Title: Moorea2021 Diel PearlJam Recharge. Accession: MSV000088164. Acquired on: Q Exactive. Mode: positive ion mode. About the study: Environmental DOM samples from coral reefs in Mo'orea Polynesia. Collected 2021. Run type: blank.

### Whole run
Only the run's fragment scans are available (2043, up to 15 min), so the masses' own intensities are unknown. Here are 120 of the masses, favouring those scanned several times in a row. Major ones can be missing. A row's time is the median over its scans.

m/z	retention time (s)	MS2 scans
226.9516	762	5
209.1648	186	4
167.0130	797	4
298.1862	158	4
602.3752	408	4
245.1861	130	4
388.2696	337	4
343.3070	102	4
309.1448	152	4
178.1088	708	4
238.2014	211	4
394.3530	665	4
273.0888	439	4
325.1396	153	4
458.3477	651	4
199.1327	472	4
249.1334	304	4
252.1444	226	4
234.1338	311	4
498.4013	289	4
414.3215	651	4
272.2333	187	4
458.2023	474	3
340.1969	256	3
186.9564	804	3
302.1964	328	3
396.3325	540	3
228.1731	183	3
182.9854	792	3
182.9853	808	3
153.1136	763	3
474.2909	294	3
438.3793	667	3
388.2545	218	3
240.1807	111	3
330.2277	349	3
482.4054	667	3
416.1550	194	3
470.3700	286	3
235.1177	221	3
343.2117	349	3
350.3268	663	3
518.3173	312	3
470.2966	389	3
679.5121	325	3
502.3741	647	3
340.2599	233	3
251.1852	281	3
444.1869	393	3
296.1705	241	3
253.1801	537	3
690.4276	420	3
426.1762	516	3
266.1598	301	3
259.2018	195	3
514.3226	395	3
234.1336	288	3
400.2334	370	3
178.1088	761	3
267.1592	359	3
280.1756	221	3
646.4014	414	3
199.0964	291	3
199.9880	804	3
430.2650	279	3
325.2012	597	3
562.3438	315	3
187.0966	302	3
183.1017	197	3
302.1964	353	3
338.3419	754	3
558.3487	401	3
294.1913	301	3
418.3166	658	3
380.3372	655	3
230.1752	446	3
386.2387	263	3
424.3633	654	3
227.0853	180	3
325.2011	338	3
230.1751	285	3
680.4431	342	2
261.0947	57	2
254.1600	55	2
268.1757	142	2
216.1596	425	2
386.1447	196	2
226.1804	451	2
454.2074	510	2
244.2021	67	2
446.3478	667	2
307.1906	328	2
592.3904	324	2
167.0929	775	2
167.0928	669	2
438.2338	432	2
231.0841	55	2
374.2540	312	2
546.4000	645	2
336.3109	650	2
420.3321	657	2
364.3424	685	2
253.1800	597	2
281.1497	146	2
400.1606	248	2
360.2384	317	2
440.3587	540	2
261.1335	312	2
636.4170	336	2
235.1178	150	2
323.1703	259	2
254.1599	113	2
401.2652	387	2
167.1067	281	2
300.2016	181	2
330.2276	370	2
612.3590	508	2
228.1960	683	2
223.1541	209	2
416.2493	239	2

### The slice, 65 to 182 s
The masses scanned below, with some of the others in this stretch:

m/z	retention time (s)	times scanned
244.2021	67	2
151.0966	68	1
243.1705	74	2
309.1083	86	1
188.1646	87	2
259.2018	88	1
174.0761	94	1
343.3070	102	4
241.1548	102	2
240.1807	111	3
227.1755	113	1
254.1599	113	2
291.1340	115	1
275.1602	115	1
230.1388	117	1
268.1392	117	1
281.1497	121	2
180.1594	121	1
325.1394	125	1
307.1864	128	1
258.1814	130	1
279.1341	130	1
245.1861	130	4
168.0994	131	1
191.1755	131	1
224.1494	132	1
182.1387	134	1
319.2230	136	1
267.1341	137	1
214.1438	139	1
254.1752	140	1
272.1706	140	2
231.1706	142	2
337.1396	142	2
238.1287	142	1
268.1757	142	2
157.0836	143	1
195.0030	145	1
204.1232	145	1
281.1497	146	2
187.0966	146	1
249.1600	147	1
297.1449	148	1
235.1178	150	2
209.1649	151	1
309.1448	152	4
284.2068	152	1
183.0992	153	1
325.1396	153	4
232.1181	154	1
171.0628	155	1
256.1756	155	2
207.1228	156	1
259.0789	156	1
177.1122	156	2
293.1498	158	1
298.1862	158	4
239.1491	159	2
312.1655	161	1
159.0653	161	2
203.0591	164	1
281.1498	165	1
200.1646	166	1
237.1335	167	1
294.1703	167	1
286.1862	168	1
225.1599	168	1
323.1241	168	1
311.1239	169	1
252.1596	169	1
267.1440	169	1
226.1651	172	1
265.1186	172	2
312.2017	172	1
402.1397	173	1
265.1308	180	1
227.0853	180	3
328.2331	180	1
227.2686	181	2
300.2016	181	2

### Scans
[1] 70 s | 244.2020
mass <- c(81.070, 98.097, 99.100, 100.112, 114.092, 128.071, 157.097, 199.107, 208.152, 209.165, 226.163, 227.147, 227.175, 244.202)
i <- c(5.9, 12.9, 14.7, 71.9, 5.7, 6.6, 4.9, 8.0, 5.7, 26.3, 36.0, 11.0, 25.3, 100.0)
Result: Ion C12H26N3O2+, likely [M+H]+ of C12H25N3O2; structure open. Estimated probability 0.90.
Peaks: 244.202 precursor; 227.175 C12H23N2O2+; 209.165 C12H21N2O+; 157.097 C7H13N2O2+; 128.071 C6H10NO2+; 114.092 C6H12NO+; 100.112 C6H14N+; 98.097 C6H12N+; 81.070 C6H9+
Chance of each structure for C12H25N3O2 [M+H]+: 0.52 N'-(6-aminohexyl)hexanediamide, NCCCCCCNC(=O)CCCCC(N)=O; 0.48 not listed

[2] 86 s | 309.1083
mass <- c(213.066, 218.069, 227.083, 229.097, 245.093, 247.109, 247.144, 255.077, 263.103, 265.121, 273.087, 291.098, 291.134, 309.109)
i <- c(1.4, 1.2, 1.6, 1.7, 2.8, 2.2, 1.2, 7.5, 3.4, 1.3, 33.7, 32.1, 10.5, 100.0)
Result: Ion C14H17N2O6+, likely [M+H]+ of C14H16N2O6; structure open. Estimated probability 0.85.
Peaks: 309.109 precursor; 291.098 C14H15N2O5+; 273.087 C14H13N2O4+; 263.103 C13H15N2O4+; 255.077 C14H11N2O3+; 245.093 C13H13N2O3+; 229.097 C13H13N2O2+; 213.066 C12H9N2O2+

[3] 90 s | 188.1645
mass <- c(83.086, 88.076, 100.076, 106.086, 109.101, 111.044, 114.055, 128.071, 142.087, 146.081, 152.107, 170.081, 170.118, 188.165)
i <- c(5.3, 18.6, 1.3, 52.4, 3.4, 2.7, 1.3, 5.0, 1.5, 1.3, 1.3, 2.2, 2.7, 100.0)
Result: [M+H]+ of C10H21NO2; best candidate, uncertain: Cyclohexyldiethanolamine, OCCN(CCO)C1CCCCC1. Estimated probability 0.68. Class: Organonitrogen compounds.
Peaks: 188.165 precursor; 109.101 C8H13+; 106.086 C4H12NO2+; 88.076 C4H10NO+; 83.086 C6H11+
Chance of each structure for C10H21NO2 [M+H]+: 0.68 Cyclohexyldiethanolamine, OCCN(CCO)C1CCCCC1; 0.32 not listed

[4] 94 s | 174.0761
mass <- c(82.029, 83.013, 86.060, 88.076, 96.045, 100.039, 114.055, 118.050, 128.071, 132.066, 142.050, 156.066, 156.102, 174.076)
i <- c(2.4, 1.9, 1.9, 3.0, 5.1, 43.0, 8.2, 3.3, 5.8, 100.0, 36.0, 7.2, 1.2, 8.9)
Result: Ion C7H12NO4+, likely [M+H]+ of C7H11NO4; structure open. Estimated probability 0.89.
Peaks: 174.076 precursor; 156.066 C7H10NO3+; 142.050 C6H8NO3+; 132.066 C5H10NO3+; 128.071 C6H10NO2+; 114.055 C5H8NO2+; 100.039 C4H6NO2+; 96.045 C5H6NO+

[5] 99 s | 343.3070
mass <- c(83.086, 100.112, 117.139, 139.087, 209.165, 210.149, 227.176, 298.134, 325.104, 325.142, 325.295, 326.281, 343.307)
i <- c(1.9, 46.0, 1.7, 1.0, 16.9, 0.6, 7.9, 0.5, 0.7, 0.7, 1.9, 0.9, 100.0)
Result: [M+H]+ of C18H38N4O2; best candidate, uncertain: N,N'-bis(6-aminohexyl)hexanediamide, NCCCCCCNC(=O)CCCCC(=O)NCCCCCCN. Estimated probability 0.58.
Peaks: 343.307 precursor; 227.176 C12H23N2O2+; 100.112 C6H14N+; 83.086 C6H11+
Chance of each structure for C18H38N4O2 [M+H]+: 0.58 N,N'-bis(6-aminohexyl)hexanediamide, NCCCCCCNC(=O)CCCCC(=O)NCCCCCCN; 0.42 not listed

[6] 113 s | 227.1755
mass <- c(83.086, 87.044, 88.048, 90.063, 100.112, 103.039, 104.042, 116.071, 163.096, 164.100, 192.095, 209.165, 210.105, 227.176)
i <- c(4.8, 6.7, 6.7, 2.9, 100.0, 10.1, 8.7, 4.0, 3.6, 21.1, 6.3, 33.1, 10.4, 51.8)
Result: Ion C12H23N2O2+, likely [M+H]+ of C12H22N2O2; structure open. Estimated probability 0.80.
Peaks: 227.176 precursor; 209.165 C12H21N2O+; 116.071 C5H10NO2+; 100.112 C6H14N+; 87.044 C4H7O2+; 83.086 C6H11+

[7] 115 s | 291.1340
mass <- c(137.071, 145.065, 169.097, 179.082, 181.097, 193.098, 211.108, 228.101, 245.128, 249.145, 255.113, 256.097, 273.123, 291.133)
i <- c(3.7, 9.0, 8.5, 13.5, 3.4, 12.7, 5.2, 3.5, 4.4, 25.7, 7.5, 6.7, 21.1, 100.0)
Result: Ion C15H19N2O4+, likely [M+H]+ of C15H18N2O4; structure open. Estimated probability 0.72.
Peaks: 291.133 precursor; 273.123 C15H17N2O3+; 256.097 C15H14NO3+; 255.113 C15H15N2O2+; 245.128 C14H17N2O2+; 228.101 C14H14NO2+; 211.108 C10H15N2O3+; 193.098 C10H13N2O2+; 181.097 C9H13N2O2+; 179.082 C9H11N2O2+; 169.097 C8H13N2O2+; 145.065 C10H9O+; 137.071 C7H9N2O+

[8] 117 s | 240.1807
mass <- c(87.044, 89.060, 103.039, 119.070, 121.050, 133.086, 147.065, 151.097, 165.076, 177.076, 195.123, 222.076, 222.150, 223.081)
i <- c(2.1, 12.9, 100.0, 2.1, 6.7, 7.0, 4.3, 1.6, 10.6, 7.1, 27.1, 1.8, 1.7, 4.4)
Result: Ion C10H26NO5+, likely [M+NH4]+ of C10H22O5; structure open. Estimated probability 0.80.
Peaks: 195.123 C8H19O5+; 121.050 C4H9O4+; 103.039 C4H7O3+; 89.060 C4H9O2+

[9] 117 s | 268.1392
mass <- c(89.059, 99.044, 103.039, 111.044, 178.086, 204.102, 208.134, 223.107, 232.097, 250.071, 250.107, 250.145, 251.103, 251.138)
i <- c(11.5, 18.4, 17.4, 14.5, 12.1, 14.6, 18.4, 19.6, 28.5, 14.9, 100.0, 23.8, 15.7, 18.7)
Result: Ion formula probably C10H22NO7+. This spectrum alone may not be enough to confirm it.

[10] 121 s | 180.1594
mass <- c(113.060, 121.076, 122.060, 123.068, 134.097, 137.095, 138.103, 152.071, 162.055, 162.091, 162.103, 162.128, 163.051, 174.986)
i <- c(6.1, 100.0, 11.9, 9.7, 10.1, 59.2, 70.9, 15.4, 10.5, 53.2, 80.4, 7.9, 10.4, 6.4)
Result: No formula scored well. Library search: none.

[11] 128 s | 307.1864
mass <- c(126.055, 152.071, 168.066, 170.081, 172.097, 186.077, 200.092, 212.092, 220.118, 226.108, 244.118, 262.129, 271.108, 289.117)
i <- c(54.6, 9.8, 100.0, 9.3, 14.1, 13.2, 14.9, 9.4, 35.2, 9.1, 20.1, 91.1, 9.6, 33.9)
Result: Mass differences fit C2H7N to 262.129. By mass alone: 172.097 C8H14NO3+. No formula scored well. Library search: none.

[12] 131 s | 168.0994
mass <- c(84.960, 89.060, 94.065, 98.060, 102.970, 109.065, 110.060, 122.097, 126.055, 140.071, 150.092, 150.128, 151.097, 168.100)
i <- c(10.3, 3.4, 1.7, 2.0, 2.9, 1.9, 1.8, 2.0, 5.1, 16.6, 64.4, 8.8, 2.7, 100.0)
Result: By mass alone: 89.060 C4H9O2+. No formula scored well. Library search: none.

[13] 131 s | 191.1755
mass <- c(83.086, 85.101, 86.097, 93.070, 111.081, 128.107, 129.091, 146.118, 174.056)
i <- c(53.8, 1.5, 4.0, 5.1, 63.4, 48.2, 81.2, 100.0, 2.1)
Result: Ion formula probably C9H23N2O2+. This spectrum alone may not be enough to confirm it. Estimated probability 0.81.
Peaks: 146.118 C7H16NO2+; 128.107 C7H14NO+; 93.070 C7H9+; 86.097 C5H12N+; 83.086 C6H11+

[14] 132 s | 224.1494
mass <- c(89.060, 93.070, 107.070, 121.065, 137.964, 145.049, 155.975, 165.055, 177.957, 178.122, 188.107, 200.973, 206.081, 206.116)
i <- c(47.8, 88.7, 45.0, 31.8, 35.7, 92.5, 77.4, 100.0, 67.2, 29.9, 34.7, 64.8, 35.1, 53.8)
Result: Ion formula probably C9H22NO5+. This ion alone may not settle the call.

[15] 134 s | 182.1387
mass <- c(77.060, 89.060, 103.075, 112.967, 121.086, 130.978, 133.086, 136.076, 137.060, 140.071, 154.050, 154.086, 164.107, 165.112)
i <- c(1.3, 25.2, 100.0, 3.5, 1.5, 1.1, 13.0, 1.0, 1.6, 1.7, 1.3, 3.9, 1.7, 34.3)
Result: [M+NH4]+ of C7H16O4, probably Triethylene glycol monomethyl ether, COCCOCCOCCO. Estimated probability 0.80. Class: Organooxygen compounds.
Peaks: 165.112 C7H17O4+; 133.086 C6H13O3+; 103.075 C5H11O2+ (piece *CCOCCOC); 89.060 C4H9O2+
Chance of each structure for C7H16O4 [M+NH4]+: 0.80 Triethylene glycol monomethyl ether, COCCOCCOCCO; 0.20 not listed

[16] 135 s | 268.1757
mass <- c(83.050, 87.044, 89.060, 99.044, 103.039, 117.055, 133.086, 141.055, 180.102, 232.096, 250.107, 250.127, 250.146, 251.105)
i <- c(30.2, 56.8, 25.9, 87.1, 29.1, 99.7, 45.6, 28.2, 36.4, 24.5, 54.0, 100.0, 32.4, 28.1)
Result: Ion formula probably C11H26NO6+. This scan alone may not settle the call. Estimated probability 0.82.
Peaks: 180.102 C10H14NO2+; 141.055 C7H9O3+; 133.086 C6H13O3+; 117.055 C5H9O3+; 103.039 C4H7O3+; 99.044 C5H7O2+; 89.060 C4H9O2+; 87.044 C4H7O2+; 83.050 C5H7O+

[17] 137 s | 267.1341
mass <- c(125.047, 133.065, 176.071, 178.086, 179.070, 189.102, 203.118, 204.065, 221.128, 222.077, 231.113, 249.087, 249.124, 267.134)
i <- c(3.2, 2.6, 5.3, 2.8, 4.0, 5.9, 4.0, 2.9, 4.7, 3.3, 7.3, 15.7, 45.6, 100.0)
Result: Ion formula probably C13H19N2O4+. Estimated probability 0.85.
Peaks: 267.134 precursor; 249.124 C13H17N2O3+; 231.113 C13H15N2O2+; 222.077 C11H12NO4+; 221.128 C12H17N2O2+; 204.065 C11H10NO3+; 203.118 C12H15N2O+; 189.102 C11H13N2O+; 179.070 C10H11O3+; 178.086 C10H12NO2+; 176.071 C10H10NO2+; 133.065 C9H9O+

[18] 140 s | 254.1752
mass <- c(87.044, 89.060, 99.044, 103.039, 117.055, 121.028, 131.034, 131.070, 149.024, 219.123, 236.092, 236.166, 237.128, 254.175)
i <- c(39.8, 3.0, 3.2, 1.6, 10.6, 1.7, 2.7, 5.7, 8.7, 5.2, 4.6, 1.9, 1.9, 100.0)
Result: Ion formula probably C14H24NO3+. Estimated probability 0.76.
Peaks: 254.175 precursor; 236.166 C14H22NO2+; 131.070 C6H11O3+; 121.028 C7H5O2+; 117.055 C5H9O3+; 103.039 C4H7O3+; 99.044 C5H7O2+; 87.044 C4H7O2+

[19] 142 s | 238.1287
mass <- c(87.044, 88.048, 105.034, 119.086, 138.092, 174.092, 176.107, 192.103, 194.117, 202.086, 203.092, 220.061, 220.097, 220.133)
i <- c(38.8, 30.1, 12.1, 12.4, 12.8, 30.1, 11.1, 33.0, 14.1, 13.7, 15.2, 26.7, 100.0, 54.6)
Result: Composition C9H20NO6+; not identified further. This scan alone may not settle the call.

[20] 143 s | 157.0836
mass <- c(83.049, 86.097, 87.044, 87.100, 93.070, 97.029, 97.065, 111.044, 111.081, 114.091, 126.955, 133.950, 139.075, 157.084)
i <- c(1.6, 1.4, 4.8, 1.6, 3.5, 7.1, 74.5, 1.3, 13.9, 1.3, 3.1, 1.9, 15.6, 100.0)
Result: [M+Na]+ of C6H14O3; best candidate, uncertain: 2-(2-Ethoxyethoxy)ethanol, CCOCCOCCO. Estimated probability 0.66. Class: Organooxygen compounds. This ion alone may not settle the call.
Peaks: 157.084 precursor; 97.065 C6H9O+; 87.044 C4H7O2+

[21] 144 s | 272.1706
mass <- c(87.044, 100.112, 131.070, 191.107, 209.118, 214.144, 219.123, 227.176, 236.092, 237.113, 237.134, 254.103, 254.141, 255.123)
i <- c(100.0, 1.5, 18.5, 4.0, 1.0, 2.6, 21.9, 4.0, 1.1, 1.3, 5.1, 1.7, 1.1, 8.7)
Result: Ion C10H26NO7+, likely [M+NH4]+ of C10H22O7; structure open. Estimated probability 0.82.
Peaks: 237.134 C10H21O6+; 219.123 C10H19O5+; 131.070 C6H11O3+; 87.044 C4H7O2+

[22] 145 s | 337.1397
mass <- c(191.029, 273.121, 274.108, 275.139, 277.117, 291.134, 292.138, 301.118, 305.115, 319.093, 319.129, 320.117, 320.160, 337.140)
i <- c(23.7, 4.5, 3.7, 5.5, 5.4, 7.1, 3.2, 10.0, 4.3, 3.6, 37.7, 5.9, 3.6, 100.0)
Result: Ion C16H21N2O6+, likely [M+H]+ of C16H20N2O6; structure open. Estimated probability 0.83.
Peaks: 337.140 precursor; 319.129 C16H19N2O5+; 301.118 C16H17N2O4+; 291.134 C15H19N2O4+; 275.139 C15H19N2O3+; 274.108 C15H16NO4+; 273.121 C12H19NO6+•; 191.029 C5H7N2O6+

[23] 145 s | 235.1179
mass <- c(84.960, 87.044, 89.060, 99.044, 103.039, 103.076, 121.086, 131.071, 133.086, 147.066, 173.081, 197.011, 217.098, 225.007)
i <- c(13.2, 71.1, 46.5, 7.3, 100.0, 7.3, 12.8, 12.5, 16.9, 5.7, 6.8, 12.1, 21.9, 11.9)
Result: Ion C10H19O6+, likely [M+H]+ of C10H18O6; structure open. Estimated probability 0.87.
Peaks: 173.081 C8H13O4+; 147.066 C6H11O4+; 133.086 C6H13O3+; 131.071 C6H11O3+; 121.086 C5H13O3+; 103.076 C5H11O2+; 103.039 C4H7O3+; 99.044 C5H7O2+; 89.060 C4H9O2+; 87.044 C4H7O2+

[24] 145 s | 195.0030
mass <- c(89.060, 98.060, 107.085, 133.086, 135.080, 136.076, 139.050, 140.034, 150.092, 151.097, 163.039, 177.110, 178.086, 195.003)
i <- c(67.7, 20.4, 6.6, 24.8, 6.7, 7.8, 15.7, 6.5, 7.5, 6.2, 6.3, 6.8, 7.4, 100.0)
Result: No formula scored well. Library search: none.

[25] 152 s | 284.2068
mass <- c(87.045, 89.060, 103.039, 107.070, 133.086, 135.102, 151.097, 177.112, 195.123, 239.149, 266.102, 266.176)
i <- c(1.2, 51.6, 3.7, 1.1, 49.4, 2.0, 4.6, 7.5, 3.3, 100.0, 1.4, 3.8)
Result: [M+NH4]+ of C12H26O6; best candidate, uncertain: 3,6,9,12,15-Pentaoxaheptadecan-1-ol, CCOCCOCCOCCOCCOCCO. Estimated probability 0.54. Class: Organooxygen compounds.
Peaks: 239.149 C10H23O6+; 151.097 C6H15O4+; 133.086 C6H13O3+; 89.060 C4H9O2+
Chance of each structure for C12H26O6 [M+NH4]+: 0.54 3,6,9,12,15-Pentaoxaheptadecan-1-ol, CCOCCOCCOCCOCCOCCO; 0.46 not listed

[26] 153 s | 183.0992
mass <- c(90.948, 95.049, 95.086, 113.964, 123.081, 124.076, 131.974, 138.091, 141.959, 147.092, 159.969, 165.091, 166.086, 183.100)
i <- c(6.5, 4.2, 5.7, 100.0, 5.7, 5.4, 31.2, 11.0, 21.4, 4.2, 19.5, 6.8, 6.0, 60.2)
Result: Ion formula probably C6H11N6O+. This spectrum alone may not be enough to confirm it. Some main peaks are unassigned, so the spectrum may be mixed.

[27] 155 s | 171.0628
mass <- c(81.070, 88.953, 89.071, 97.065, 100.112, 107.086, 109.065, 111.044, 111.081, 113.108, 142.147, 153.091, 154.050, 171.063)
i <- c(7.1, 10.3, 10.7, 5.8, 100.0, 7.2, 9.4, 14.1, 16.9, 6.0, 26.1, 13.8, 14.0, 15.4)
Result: Ion formula probably C6H12NaO4+. This spectrum alone may not be enough to confirm it. Some main peaks are unassigned, so the spectrum may be mixed.

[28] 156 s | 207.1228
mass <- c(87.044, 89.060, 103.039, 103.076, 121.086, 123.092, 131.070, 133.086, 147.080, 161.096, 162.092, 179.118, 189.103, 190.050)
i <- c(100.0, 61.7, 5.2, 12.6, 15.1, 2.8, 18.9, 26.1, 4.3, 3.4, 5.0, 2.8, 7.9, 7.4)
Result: [M+H]+ of C9H18O5; best candidate, uncertain: methyl 3-[2-(2-methoxyethoxy)ethoxy]propanoate, COCCOCCOCCC(=O)OC. Estimated probability 0.59.
Peaks: 133.086 C6H13O3+; 131.070 C6H11O3+; 121.086 C5H13O3+; 103.076 C5H11O2+; 103.039 C4H7O3+; 89.060 C4H9O2+; 87.044 C4H7O2+
Chance of each structure for C9H18O5 [M+H]+: 0.59 methyl 3-[2-(2-methoxyethoxy)ethoxy]propanoate, COCCOCCOCCC(=O)OC; 0.41 not listed

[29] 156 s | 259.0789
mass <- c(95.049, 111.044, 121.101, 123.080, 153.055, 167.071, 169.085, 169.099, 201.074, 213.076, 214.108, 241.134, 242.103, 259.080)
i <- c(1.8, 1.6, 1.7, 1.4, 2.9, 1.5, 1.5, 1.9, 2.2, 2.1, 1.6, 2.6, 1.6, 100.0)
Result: Ion formula probably C9H16NaO7+. Estimated probability 0.57.
Peaks: 259.080 precursor; 201.074 C7H14NaO5+; 167.071 C9H11O3+; 153.055 C8H9O3+; 123.080 C8H11O+; 111.044 C6H7O2+; 95.049 C6H7O+

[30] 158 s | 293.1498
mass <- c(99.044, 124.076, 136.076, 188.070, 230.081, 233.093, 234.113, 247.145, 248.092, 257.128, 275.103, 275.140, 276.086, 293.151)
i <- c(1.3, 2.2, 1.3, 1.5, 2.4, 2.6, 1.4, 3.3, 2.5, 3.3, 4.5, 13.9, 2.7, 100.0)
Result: [M+H]+ of C15H20N2O4; best candidate, uncertain: Epiderstatin, CC1CC(C)C(O)=NC1=CC(=O)CC1CC(=O)N=C(O)C1. Estimated probability 0.64.
Peaks: 293.151 precursor; 275.140 C15H19N2O3+; 257.128 C15H17N2O2+; 248.092 C13H14NO4+; 247.145 C14H19N2O2+; 234.113 C13H16NO3+; 230.081 C13H12NO3+; 188.070 C11H10NO2+; 136.076 C8H10NO+; 124.076 C7H10NO+; 99.044 C5H7O2+
Chance of each structure for C15H20N2O4 [M+H]+: 0.64 Epiderstatin, CC1CC(C)C(O)=NC1=CC(=O)CC1CC(=O)N=C(O)C1; 0.05 COC1=C(C)C(=O)C2=C(C1=O)C1CN(C)CC(C2O)N1C; 0.31 not listed

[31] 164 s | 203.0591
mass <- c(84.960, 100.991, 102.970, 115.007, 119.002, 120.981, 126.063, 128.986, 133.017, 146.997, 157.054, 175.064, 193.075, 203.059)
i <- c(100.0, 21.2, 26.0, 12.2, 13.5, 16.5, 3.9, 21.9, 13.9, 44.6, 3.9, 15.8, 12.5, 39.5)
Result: Probably not a sample metabolite as such: calcium adduct ion, CaC7H15O4+. Estimated probability 0.83.

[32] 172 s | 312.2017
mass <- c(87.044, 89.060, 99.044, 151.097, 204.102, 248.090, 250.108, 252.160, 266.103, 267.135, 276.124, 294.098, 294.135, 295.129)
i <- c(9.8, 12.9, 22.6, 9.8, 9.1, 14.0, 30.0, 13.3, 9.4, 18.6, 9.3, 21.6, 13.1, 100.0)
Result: Ion formula probably C13H30NO7+. This spectrum alone may not be enough to confirm it.

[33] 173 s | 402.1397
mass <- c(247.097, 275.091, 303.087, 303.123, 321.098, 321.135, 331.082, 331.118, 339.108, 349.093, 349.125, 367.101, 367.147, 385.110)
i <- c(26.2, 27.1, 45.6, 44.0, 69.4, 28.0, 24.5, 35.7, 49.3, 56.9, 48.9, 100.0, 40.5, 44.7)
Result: Ion C17H24NO10+, likely [M+NH4]+ of C17H20O10; structure open. Estimated probability 0.95.
Peaks: 349.093 C17H17O8+; 339.108 C16H19O8+; 331.082 C17H15O7+; 321.098 C16H17O7+; 303.087 C16H15O6+; 275.091 C15H15O5+; 247.097 C14H15O4+

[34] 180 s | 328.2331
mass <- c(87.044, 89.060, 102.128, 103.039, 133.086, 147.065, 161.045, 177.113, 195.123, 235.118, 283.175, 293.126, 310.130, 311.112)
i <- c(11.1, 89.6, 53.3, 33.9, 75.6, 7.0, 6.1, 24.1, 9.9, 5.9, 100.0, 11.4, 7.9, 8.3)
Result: Ion formula probably C14H34NO7+. Estimated probability 0.90. Class: Organooxygen compounds.
Peaks: 283.175 C12H27O7+; 195.123 C8H19O5+; 177.113 C8H17O4+; 161.045 C6H9O5+; 147.065 C6H11O4+; 133.086 C6H13O3+; 103.039 C4H7O3+; 89.060 C4H9O2+; 87.044 C4H7O2+

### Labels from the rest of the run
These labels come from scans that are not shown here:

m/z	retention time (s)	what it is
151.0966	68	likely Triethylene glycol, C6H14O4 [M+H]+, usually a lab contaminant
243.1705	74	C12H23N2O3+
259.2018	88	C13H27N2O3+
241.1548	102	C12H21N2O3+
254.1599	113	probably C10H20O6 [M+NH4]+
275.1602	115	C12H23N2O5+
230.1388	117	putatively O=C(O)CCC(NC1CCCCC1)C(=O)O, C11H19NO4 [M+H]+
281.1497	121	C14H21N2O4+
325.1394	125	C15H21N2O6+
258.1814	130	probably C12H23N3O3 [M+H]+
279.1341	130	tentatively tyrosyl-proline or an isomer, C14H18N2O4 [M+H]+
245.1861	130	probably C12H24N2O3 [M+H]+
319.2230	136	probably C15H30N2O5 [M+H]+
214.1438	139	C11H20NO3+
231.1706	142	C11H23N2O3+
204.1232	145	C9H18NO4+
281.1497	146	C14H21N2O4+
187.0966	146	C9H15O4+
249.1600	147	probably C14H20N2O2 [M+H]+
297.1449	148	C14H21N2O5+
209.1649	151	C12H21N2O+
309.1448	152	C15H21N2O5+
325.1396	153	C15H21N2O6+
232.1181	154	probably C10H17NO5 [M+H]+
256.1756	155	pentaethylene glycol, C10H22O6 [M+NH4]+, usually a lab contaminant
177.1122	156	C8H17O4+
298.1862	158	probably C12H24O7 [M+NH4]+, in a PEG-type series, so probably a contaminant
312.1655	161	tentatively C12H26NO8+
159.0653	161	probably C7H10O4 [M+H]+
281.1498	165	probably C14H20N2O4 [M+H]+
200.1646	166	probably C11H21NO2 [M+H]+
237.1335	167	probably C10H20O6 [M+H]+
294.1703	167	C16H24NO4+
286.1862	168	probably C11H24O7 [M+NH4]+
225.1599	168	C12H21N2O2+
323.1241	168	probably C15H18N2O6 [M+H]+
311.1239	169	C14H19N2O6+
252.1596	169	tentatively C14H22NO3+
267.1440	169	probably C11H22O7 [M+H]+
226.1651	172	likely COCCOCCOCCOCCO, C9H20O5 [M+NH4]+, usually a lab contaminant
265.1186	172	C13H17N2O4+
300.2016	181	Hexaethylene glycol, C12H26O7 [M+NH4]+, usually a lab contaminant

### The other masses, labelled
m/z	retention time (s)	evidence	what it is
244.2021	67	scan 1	probably C12H25N3O2 [M+H]+
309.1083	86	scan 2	probably C14H16N2O6 [M+H]+
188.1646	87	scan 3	tentatively Cyclohexyldiethanolamine, C10H21NO2 [M+H]+, usually a lab contaminant
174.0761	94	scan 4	probably C7H11NO4 [M+H]+
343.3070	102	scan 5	tentatively N,N'-bis(6-aminohexyl)hexanediamide, C18H38N4O2 [M+H]+, usually a lab contaminant
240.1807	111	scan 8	probably C10H22O5 [M+NH4]+
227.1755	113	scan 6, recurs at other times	probably C12H22N2O2 [M+H]+ (perhaps background, or a peak's tail)
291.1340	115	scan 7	probably C15H18N2O4 [M+H]+
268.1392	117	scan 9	tentatively C10H22NO7+
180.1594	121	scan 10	unknown
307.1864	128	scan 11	unknown
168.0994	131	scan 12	unknown
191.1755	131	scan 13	tentatively C9H23N2O2+
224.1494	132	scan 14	tentatively C9H22NO5+
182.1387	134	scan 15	likely Triethylene glycol monomethyl ether, C7H16O4 [M+NH4]+, usually a lab contaminant
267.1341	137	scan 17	tentatively C13H19N2O4+
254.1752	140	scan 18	tentatively C14H24NO3+
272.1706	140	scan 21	probably C10H22O7 [M+NH4]+
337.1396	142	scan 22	probably C16H20N2O6 [M+H]+
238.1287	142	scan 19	probably C9H20NO6+
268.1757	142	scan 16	tentatively C11H26NO6+
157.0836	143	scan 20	tentatively 2-(2-Ethoxyethoxy)ethanol, C6H14O3 [M+Na]+, usually a lab contaminant
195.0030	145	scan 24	unknown
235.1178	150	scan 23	probably C10H18O6 [M+H]+
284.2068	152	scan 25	tentatively 3,6,9,12,15-Pentaoxaheptadecan-1-ol, C12H26O6 [M+NH4]+, usually a lab contaminant
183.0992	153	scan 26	tentatively C6H11N6O+ (the spectrum may be mixed)
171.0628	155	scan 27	tentatively C6H12NaO4+ (the spectrum may be mixed)
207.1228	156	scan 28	tentatively methyl 3-[2-(2-methoxyethoxy)ethoxy]propanoate, C9H18O5 [M+H]+, usually a lab contaminant
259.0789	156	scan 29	tentatively C9H16NaO7+
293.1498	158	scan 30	tentatively Epiderstatin, C15H20N2O4 [M+H]+
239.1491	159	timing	probably [M+H]+ of the molecule that gives 256.1756 (pentaethylene glycol), usually a lab contaminant
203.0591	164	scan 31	probably a calcium adduct ion
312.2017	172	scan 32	tentatively C13H30NO7+
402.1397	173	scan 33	probably C17H20O10 [M+NH4]+
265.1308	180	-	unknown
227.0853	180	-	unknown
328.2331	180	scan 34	tentatively C14H34NO7+
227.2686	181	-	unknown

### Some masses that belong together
- At 155 s, 2 masses probably come from one molecule, pentaethylene glycol (C10H22O6), usually a lab contaminant: 256.1756 [M+NH4]+ and 239.1491 [M+H]+.